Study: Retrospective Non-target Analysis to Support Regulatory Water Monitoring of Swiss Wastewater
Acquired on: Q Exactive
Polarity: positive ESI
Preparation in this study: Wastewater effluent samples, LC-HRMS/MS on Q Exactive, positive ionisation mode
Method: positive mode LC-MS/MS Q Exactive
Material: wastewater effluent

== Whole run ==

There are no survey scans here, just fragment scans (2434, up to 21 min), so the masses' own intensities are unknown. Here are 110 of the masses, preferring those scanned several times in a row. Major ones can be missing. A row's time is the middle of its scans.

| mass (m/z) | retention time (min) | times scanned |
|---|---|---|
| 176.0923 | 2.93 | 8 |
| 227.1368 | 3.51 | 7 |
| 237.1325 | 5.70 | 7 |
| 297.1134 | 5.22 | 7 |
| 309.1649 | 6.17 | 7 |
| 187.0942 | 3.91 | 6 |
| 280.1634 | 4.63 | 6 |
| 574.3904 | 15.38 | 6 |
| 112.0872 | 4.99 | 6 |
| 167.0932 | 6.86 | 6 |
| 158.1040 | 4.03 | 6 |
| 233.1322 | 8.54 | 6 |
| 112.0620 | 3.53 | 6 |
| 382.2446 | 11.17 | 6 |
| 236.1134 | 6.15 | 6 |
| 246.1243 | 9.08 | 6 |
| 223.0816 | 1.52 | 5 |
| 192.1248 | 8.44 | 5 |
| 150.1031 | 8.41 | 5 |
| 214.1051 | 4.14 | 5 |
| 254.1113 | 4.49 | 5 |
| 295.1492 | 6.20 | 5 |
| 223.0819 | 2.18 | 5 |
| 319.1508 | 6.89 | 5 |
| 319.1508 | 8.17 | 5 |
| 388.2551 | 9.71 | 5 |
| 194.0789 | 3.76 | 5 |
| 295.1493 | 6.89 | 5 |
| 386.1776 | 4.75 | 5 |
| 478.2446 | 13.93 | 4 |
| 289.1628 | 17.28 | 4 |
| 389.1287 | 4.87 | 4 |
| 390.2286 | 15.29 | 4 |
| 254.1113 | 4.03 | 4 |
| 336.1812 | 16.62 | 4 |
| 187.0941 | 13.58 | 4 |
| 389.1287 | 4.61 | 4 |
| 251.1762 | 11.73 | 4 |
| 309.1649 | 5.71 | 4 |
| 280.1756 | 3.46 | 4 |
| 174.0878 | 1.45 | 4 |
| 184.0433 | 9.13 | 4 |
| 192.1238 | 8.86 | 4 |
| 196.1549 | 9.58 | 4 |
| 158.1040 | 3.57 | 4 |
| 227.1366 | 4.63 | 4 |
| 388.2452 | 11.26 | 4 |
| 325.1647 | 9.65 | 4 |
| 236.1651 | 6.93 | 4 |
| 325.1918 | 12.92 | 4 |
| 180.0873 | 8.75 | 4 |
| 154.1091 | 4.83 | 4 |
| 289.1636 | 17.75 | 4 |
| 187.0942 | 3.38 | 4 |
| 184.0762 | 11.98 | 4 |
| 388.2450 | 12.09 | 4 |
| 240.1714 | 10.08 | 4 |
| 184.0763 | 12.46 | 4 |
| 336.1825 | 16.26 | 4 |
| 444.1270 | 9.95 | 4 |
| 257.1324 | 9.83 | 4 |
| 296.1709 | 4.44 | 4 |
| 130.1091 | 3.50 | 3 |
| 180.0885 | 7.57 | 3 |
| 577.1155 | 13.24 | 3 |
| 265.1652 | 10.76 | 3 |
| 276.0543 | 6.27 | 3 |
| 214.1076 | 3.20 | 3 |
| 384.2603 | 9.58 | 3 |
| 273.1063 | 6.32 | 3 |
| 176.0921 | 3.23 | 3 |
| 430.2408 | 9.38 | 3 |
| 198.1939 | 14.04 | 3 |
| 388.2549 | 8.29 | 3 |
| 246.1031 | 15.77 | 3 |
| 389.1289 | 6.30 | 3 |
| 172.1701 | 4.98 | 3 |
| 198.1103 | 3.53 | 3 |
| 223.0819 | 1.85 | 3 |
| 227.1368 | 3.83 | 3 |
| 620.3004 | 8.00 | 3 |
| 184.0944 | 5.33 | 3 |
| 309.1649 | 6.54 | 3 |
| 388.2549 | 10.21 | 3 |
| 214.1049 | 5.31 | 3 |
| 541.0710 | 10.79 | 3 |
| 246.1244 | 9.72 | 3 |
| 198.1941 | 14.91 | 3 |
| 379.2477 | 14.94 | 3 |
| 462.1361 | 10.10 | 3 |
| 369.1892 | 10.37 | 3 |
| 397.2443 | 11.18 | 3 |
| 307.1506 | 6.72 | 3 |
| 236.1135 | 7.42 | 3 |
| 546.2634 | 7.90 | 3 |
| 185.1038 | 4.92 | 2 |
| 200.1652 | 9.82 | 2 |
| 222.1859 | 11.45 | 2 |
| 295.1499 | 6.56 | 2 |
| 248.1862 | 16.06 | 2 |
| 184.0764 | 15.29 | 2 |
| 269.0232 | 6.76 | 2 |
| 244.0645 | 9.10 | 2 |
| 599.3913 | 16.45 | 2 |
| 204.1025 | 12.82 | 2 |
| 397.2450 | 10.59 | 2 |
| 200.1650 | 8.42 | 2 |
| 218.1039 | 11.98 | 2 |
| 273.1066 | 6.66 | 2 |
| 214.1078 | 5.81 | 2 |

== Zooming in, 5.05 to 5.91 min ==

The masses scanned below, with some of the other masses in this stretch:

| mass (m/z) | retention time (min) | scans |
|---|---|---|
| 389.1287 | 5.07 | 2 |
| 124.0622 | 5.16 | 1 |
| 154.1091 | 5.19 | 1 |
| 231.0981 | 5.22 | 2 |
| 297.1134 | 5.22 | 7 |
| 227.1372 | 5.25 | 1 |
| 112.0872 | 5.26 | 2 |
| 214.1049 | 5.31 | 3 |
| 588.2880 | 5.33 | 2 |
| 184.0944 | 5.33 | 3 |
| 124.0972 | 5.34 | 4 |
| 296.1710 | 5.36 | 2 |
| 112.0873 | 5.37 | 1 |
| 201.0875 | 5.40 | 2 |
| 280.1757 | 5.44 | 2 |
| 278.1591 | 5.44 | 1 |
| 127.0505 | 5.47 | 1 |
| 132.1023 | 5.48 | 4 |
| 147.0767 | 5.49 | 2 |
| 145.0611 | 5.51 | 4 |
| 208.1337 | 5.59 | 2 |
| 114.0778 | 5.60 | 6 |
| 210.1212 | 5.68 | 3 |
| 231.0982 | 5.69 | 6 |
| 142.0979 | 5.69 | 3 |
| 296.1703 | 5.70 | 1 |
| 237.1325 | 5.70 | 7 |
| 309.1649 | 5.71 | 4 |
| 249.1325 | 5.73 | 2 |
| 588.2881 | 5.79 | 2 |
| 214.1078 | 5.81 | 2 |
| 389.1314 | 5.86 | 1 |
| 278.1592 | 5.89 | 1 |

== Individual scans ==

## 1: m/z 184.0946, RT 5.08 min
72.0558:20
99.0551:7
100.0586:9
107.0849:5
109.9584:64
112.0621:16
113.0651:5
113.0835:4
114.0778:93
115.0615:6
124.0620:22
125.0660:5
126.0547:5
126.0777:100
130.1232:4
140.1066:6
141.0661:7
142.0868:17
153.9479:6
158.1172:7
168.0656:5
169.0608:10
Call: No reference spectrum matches. Formula: undetermined. By mass alone: 142.0868 C7H12NO2+, 141.0661 C6H9N2O2+.

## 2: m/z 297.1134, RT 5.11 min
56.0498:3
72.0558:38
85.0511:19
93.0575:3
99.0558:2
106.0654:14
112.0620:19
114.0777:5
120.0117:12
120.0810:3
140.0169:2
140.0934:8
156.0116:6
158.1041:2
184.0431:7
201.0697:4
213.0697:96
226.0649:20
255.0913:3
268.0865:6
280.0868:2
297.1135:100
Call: Likely formula C11H16N6O2S ([M+H]+, ion C11H17N6O2S+).
Annotated peaks: 106.0654 = C7H8N+; 120.0117 = C3H6NO2S+; 140.0934 = C5H10N5+; 156.0116 = C6H6NO2S+; 184.0431 = C8H10NO2S+; 213.0697 = C9H13N2O2S+; 226.0649 = C9H12N3O2S+; 268.0865 = C10H14N5O2S+; 297.1135 = precursor
Candidates for C11H16N6O2S [M+H]+, with the chance of each: NC1=NCN(CCS(=O)(=O)Nc2ccccc2)C(N)=N1 (in silico) 0.11; not listed 0.89

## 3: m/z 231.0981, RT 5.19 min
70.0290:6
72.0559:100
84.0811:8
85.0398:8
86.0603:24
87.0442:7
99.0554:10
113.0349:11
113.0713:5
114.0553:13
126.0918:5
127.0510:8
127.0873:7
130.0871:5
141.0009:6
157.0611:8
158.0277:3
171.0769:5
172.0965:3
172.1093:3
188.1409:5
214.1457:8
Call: The ion is C9H15N2O5+. A better scan would help confirm this.

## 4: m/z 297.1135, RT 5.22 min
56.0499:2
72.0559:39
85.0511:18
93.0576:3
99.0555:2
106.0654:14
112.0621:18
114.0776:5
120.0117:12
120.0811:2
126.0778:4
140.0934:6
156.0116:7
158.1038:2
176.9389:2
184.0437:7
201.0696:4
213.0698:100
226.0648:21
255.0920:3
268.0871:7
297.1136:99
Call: Likely formula C11H16N6O2S ([M+H]+, ion C11H17N6O2S+).
Annotated peaks: 106.0654 = C7H8N+; 120.0117 = C3H6NO2S+; 140.0934 = C5H10N5+; 156.0116 = C6H6NO2S+; 184.0437 = C8H10NO2S+; 213.0698 = C9H13N2O2S+; 226.0648 = C9H12N3O2S+; 268.0871 = C10H14N5O2S+; 297.1136 = precursor
Candidates for C11H16N6O2S [M+H]+, with the chance of each: NC1=NCN(CCS(=O)(=O)Nc2ccccc2)C(N)=N1 (in silico) 0.11; not listed 0.89

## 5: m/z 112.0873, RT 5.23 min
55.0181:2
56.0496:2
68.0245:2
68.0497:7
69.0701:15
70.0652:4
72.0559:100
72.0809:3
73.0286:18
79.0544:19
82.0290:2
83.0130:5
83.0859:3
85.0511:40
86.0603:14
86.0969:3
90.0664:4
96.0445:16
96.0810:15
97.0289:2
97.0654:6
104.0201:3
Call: Tentative composition C5H10N3+. The call may need more than this one scan. Some main peaks are unassigned, so the spectrum may be mixed.

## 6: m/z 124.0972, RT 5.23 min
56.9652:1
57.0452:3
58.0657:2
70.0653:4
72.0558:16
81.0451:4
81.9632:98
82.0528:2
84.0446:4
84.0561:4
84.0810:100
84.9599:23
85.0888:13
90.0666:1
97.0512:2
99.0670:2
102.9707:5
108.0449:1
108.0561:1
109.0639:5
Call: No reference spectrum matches. Formula: undetermined.

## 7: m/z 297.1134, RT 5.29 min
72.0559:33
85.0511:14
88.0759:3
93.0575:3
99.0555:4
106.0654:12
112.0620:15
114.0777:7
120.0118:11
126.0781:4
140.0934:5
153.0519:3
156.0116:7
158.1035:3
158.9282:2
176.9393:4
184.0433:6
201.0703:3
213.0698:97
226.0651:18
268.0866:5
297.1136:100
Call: Likely formula C11H16N6O2S ([M+H]+, ion C11H17N6O2S+).
Annotated peaks: 99.0555 = C4H7N2O+; 106.0654 = C7H8N+; 120.0118 = C3H6NO2S+; 140.0934 = C5H10N5+; 156.0116 = C6H6NO2S+; 184.0433 = C8H10NO2S+; 213.0698 = C9H13N2O2S+; 226.0651 = C9H12N3O2S+; 268.0866 = C10H14N5O2S+; 297.1136 = precursor
Candidates for C11H16N6O2S [M+H]+, with the chance of each: NC1=NCN(CCS(=O)(=O)Nc2ccccc2)C(N)=N1 (in silico) 0.11; not listed 0.89

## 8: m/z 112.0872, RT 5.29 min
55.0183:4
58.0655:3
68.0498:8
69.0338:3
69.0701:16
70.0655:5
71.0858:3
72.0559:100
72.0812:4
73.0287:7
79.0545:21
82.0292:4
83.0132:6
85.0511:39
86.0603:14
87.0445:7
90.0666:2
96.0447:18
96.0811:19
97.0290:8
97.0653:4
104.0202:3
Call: Tentative composition C5H10N3+. The call may need more than this one scan.

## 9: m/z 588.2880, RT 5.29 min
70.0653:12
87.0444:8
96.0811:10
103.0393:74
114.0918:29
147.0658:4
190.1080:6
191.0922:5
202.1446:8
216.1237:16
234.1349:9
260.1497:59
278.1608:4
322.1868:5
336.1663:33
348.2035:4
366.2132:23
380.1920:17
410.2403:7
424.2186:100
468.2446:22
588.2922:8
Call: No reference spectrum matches. Tentative formulas, best first: C24H46NO15+ 0.76. Assuming C24H46NO15+: assigned product ions: 468.2446 C20H38NO11+, 424.2186 C18H34NO10+, 410.2403 C18H36NO9+, 380.1920 C16H30NO9+, 366.2132 C16H32NO8+, 336.1663 C14H26NO8+, 322.1868 C14H28NO7+, 278.1608 C12H24NO6+, 260.1497 C12H22NO5+, 234.1349 C10H20NO5+, 216.1237 C10H18NO4+, 202.1446 C10H20NO3+, 191.0922 C8H15O5+, 190.1080 C8H16NO4+, 147.0658 C6H11O4+, 103.0393 C4H7O3+, 87.0444 C4H7O2+.

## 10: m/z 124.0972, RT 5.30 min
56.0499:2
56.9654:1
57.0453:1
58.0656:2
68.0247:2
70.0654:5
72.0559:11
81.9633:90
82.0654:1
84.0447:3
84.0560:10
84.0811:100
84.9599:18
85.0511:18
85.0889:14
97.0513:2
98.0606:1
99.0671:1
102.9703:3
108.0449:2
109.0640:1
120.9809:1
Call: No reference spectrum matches. Formula: undetermined.

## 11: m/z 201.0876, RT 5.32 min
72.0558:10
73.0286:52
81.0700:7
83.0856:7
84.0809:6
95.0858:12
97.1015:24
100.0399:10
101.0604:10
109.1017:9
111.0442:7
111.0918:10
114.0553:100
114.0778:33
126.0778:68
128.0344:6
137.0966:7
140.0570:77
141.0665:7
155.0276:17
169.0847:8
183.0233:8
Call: The ion is C8H13N2O4+. A better scan would help confirm this.

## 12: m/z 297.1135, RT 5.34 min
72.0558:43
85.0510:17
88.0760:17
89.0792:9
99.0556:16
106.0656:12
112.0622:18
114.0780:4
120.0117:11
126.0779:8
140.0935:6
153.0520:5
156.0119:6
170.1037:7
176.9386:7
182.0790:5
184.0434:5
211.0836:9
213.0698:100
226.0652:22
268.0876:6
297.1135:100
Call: Likely formula C11H16N6O2S ([M+H]+, ion C11H17N6O2S+).
Annotated peaks: 88.0760 = C4H10NO+; 99.0556 = C4H7N2O+; 106.0656 = C7H8N+; 120.0117 = C3H6NO2S+; 140.0935 = C5H10N5+; 156.0119 = C6H6NO2S+; 170.1037 = C6H12N5O+; 184.0434 = C8H10NO2S+; 213.0698 = C9H13N2O2S+; 226.0652 = C9H12N3O2S+; 268.0876 = C10H14N5O2S+; 297.1135 = precursor
Candidates for C11H16N6O2S [M+H]+, with the chance of each: NC1=NCN(CCS(=O)(=O)Nc2ccccc2)C(N)=N1 (in silico) 0.11; not listed 0.89

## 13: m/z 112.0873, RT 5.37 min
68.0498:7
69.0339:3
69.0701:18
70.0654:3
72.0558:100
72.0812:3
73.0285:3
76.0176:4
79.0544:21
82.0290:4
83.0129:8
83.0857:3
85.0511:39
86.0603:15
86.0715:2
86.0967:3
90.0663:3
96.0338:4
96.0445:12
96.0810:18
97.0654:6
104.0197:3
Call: Tentative composition C5H10N3+. The call may need more than this one scan.

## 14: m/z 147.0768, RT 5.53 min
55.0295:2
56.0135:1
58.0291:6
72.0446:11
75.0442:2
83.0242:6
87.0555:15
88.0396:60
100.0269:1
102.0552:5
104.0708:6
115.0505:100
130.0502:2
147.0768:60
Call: Likely formula C5H10N2O3 ([M+H]+, ion C5H11N2O3+).
Annotated peaks: 58.0291 = C2H4NO+; 72.0446 = C3H6NO+; 83.0242 = C3H3N2O+; 87.0555 = C3H7N2O+; 88.0396 = C3H6NO2+; 102.0552 = C4H8NO2+; 104.0708 = C4H10NO2+; 115.0505 = C4H7N2O2+; 147.0768 = precursor
Candidates for C5H10N2O3 [M+H]+, with the chance of each: 4,5-dimethoxyimidazolidin-2-one, COC1NC(=O)NC1OC 0.34; not listed 0.66

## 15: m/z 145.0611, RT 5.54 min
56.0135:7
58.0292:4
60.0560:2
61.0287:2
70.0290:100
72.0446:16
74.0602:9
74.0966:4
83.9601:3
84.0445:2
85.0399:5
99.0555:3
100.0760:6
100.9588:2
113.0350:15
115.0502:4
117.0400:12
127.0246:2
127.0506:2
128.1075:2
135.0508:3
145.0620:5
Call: Likely formula C5H8N2O3 ([M+H]+, ion C5H9N2O3+).
Annotated peaks: 56.0135 = C2H2NO+; 70.0290 = C3H4NO+; 72.0446 = C3H6NO+; 74.0602 = C3H8NO+; 85.0399 = C3H5N2O+; 113.0350 = C4H5N2O2+; 145.0620 = precursor

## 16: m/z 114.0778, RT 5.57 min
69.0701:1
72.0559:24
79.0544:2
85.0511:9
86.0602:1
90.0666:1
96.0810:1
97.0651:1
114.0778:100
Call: Likely formula C3H7N5 ([M+H]+, ion C3H8N5+).
Candidates for C3H7N5 [M+H]+, with the chance of each: 1,4-dihydro-1,3,5-triazine-2,6-diamine, NC1=NCN=C(N)N1 0.20; not listed 0.80

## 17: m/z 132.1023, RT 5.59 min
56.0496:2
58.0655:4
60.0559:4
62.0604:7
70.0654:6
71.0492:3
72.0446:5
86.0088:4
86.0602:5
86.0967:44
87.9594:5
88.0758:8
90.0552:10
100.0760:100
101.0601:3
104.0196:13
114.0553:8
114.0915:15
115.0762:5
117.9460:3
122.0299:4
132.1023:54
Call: Likely formula C6H13NO2 ([M+H]+, ion C6H14NO2+).
Annotated peaks: 62.0604 = C2H8NO+; 70.0654 = C4H8N+; 72.0446 = C3H6NO+; 86.0602 = C4H8NO+; 86.0967 = C5H12N+; 88.0758 = C4H10NO+; 90.0552 = C3H8NO2+; 100.0760 = C5H10NO+; 114.0915 = C6H12NO+; 115.0762 = C6H11O2+; 132.1023 = precursor
Candidates for C6H13NO2 [M+H]+, with the chance of each: Leucine, CC(C)CC(N)C(=O)O 0.13; NAE 4:0, CCCC(=O)NCCO 0.05; N-(2-hydroxyethyl)-2-methylpropanamide, CC(C)C(=O)NCCO 0.03; not listed 0.79

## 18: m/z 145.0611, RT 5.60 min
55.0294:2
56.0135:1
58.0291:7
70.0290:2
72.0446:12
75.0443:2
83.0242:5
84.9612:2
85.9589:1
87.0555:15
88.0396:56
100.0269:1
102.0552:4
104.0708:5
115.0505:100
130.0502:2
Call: Likely formula C5H8N2O3 ([M+H]+, ion C5H9N2O3+).
Annotated peaks: 58.0291 = C2H4NO+; 72.0446 = C3H6NO+; 83.0242 = C3H3N2O+; 87.0555 = C3H7N2O+; 88.0396 = C3H6NO2+; 102.0552 = C4H8NO2+; 115.0505 = C4H7N2O2+

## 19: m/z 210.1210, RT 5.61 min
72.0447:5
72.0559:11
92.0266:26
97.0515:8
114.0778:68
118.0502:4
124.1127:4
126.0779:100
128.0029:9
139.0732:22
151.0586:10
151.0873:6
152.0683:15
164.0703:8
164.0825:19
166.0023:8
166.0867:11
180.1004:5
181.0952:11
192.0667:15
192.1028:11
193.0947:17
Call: The ion is C6H12N9+.

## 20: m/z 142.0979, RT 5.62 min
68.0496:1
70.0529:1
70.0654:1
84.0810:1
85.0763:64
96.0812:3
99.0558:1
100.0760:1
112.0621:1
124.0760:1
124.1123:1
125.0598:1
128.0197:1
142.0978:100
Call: The ion is C6H12N3O+. Possibly formed in the source.
Annotated peaks: 85.0763 = C4H9N2+; 142.0978 = precursor

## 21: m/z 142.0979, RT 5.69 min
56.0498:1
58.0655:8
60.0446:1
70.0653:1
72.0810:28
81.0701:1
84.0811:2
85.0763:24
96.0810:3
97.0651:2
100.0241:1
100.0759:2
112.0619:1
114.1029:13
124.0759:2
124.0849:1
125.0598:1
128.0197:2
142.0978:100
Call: The ion is C6H12N3O+. Possibly formed in the source.
Annotated peaks: 58.0655 = C3H8N+; 70.0653 = C4H8N+; 72.0810 = C4H10N+; 84.0811 = C5H10N+; 85.0763 = C4H9N2+; 100.0759 = C5H10NO+; 114.1029 = C5H12N3+; 142.0978 = precursor

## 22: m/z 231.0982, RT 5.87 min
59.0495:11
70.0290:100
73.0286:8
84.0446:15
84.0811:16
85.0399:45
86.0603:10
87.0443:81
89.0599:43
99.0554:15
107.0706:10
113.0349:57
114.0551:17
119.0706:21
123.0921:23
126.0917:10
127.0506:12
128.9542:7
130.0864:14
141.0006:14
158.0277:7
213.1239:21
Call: The ion is C9H15N2O5+.
Annotated peaks: 59.0495 = C3H7O+; 70.0290 = C3H4NO+; 73.0286 = C3H5O2+; 84.0446 = C4H6NO+; 84.0811 = C5H10N+; 85.0399 = C3H5N2O+; 86.0603 = C4H8NO+; 87.0443 = C4H7O2+; 89.0599 = C4H9O2+; 99.0554 = C4H7N2O+; 107.0706 = C4H11O3+; 113.0349 = C4H5N2O2+; 114.0551 = C5H8NO2+; 119.0706 = C5H11O3+; 123.0921 = C7H11N2+; 127.0506 = C5H7N2O2+; 130.0864 = C6H12NO2+

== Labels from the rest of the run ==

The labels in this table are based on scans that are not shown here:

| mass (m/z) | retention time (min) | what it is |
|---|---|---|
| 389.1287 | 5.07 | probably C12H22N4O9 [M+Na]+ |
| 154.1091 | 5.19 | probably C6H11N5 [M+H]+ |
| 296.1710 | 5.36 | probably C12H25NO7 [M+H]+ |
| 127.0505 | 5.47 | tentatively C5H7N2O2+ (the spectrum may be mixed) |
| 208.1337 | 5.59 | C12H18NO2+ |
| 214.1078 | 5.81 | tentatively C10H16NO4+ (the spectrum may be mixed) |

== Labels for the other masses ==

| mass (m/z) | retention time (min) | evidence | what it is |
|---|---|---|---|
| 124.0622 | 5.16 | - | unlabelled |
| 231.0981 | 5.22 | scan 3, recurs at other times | probably C9H15N2O5+ (perhaps background, or a peak's tail) |
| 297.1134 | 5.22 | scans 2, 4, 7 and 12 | probably C11H16N6O2S [M+H]+ |
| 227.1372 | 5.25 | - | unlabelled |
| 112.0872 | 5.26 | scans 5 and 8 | tentatively C5H10N3+ (the spectrum may be mixed) |
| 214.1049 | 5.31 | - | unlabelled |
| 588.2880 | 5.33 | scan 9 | unlabelled |
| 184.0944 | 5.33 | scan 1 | unlabelled |
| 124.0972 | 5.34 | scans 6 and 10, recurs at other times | unlabelled (perhaps background, or a peak's tail) |
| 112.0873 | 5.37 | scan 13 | tentatively C5H10N3+ |
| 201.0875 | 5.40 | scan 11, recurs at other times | probably C8H13N2O4+ (perhaps background, or a peak's tail) |
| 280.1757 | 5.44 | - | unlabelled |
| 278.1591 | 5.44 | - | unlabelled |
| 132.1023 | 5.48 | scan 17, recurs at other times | probably C6H13NO2 [M+H]+ (perhaps background, or a peak's tail) |
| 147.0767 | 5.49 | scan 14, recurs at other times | probably C5H10N2O3 [M+H]+ (perhaps background, or a peak's tail) |
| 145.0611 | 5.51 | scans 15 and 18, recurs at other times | probably C5H8N2O3 [M+H]+ (perhaps background, or a peak's tail) |
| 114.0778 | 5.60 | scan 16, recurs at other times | probably C3H7N5 [M+H]+ (perhaps background, or a peak's tail) |
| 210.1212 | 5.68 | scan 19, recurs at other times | C6H12N9+ (perhaps background, or a peak's tail) |
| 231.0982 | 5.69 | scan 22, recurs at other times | C9H15N2O5+ (perhaps background, or a peak's tail) |
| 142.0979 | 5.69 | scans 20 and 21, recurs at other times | C6H12N3O+ (perhaps background, or a peak's tail) |
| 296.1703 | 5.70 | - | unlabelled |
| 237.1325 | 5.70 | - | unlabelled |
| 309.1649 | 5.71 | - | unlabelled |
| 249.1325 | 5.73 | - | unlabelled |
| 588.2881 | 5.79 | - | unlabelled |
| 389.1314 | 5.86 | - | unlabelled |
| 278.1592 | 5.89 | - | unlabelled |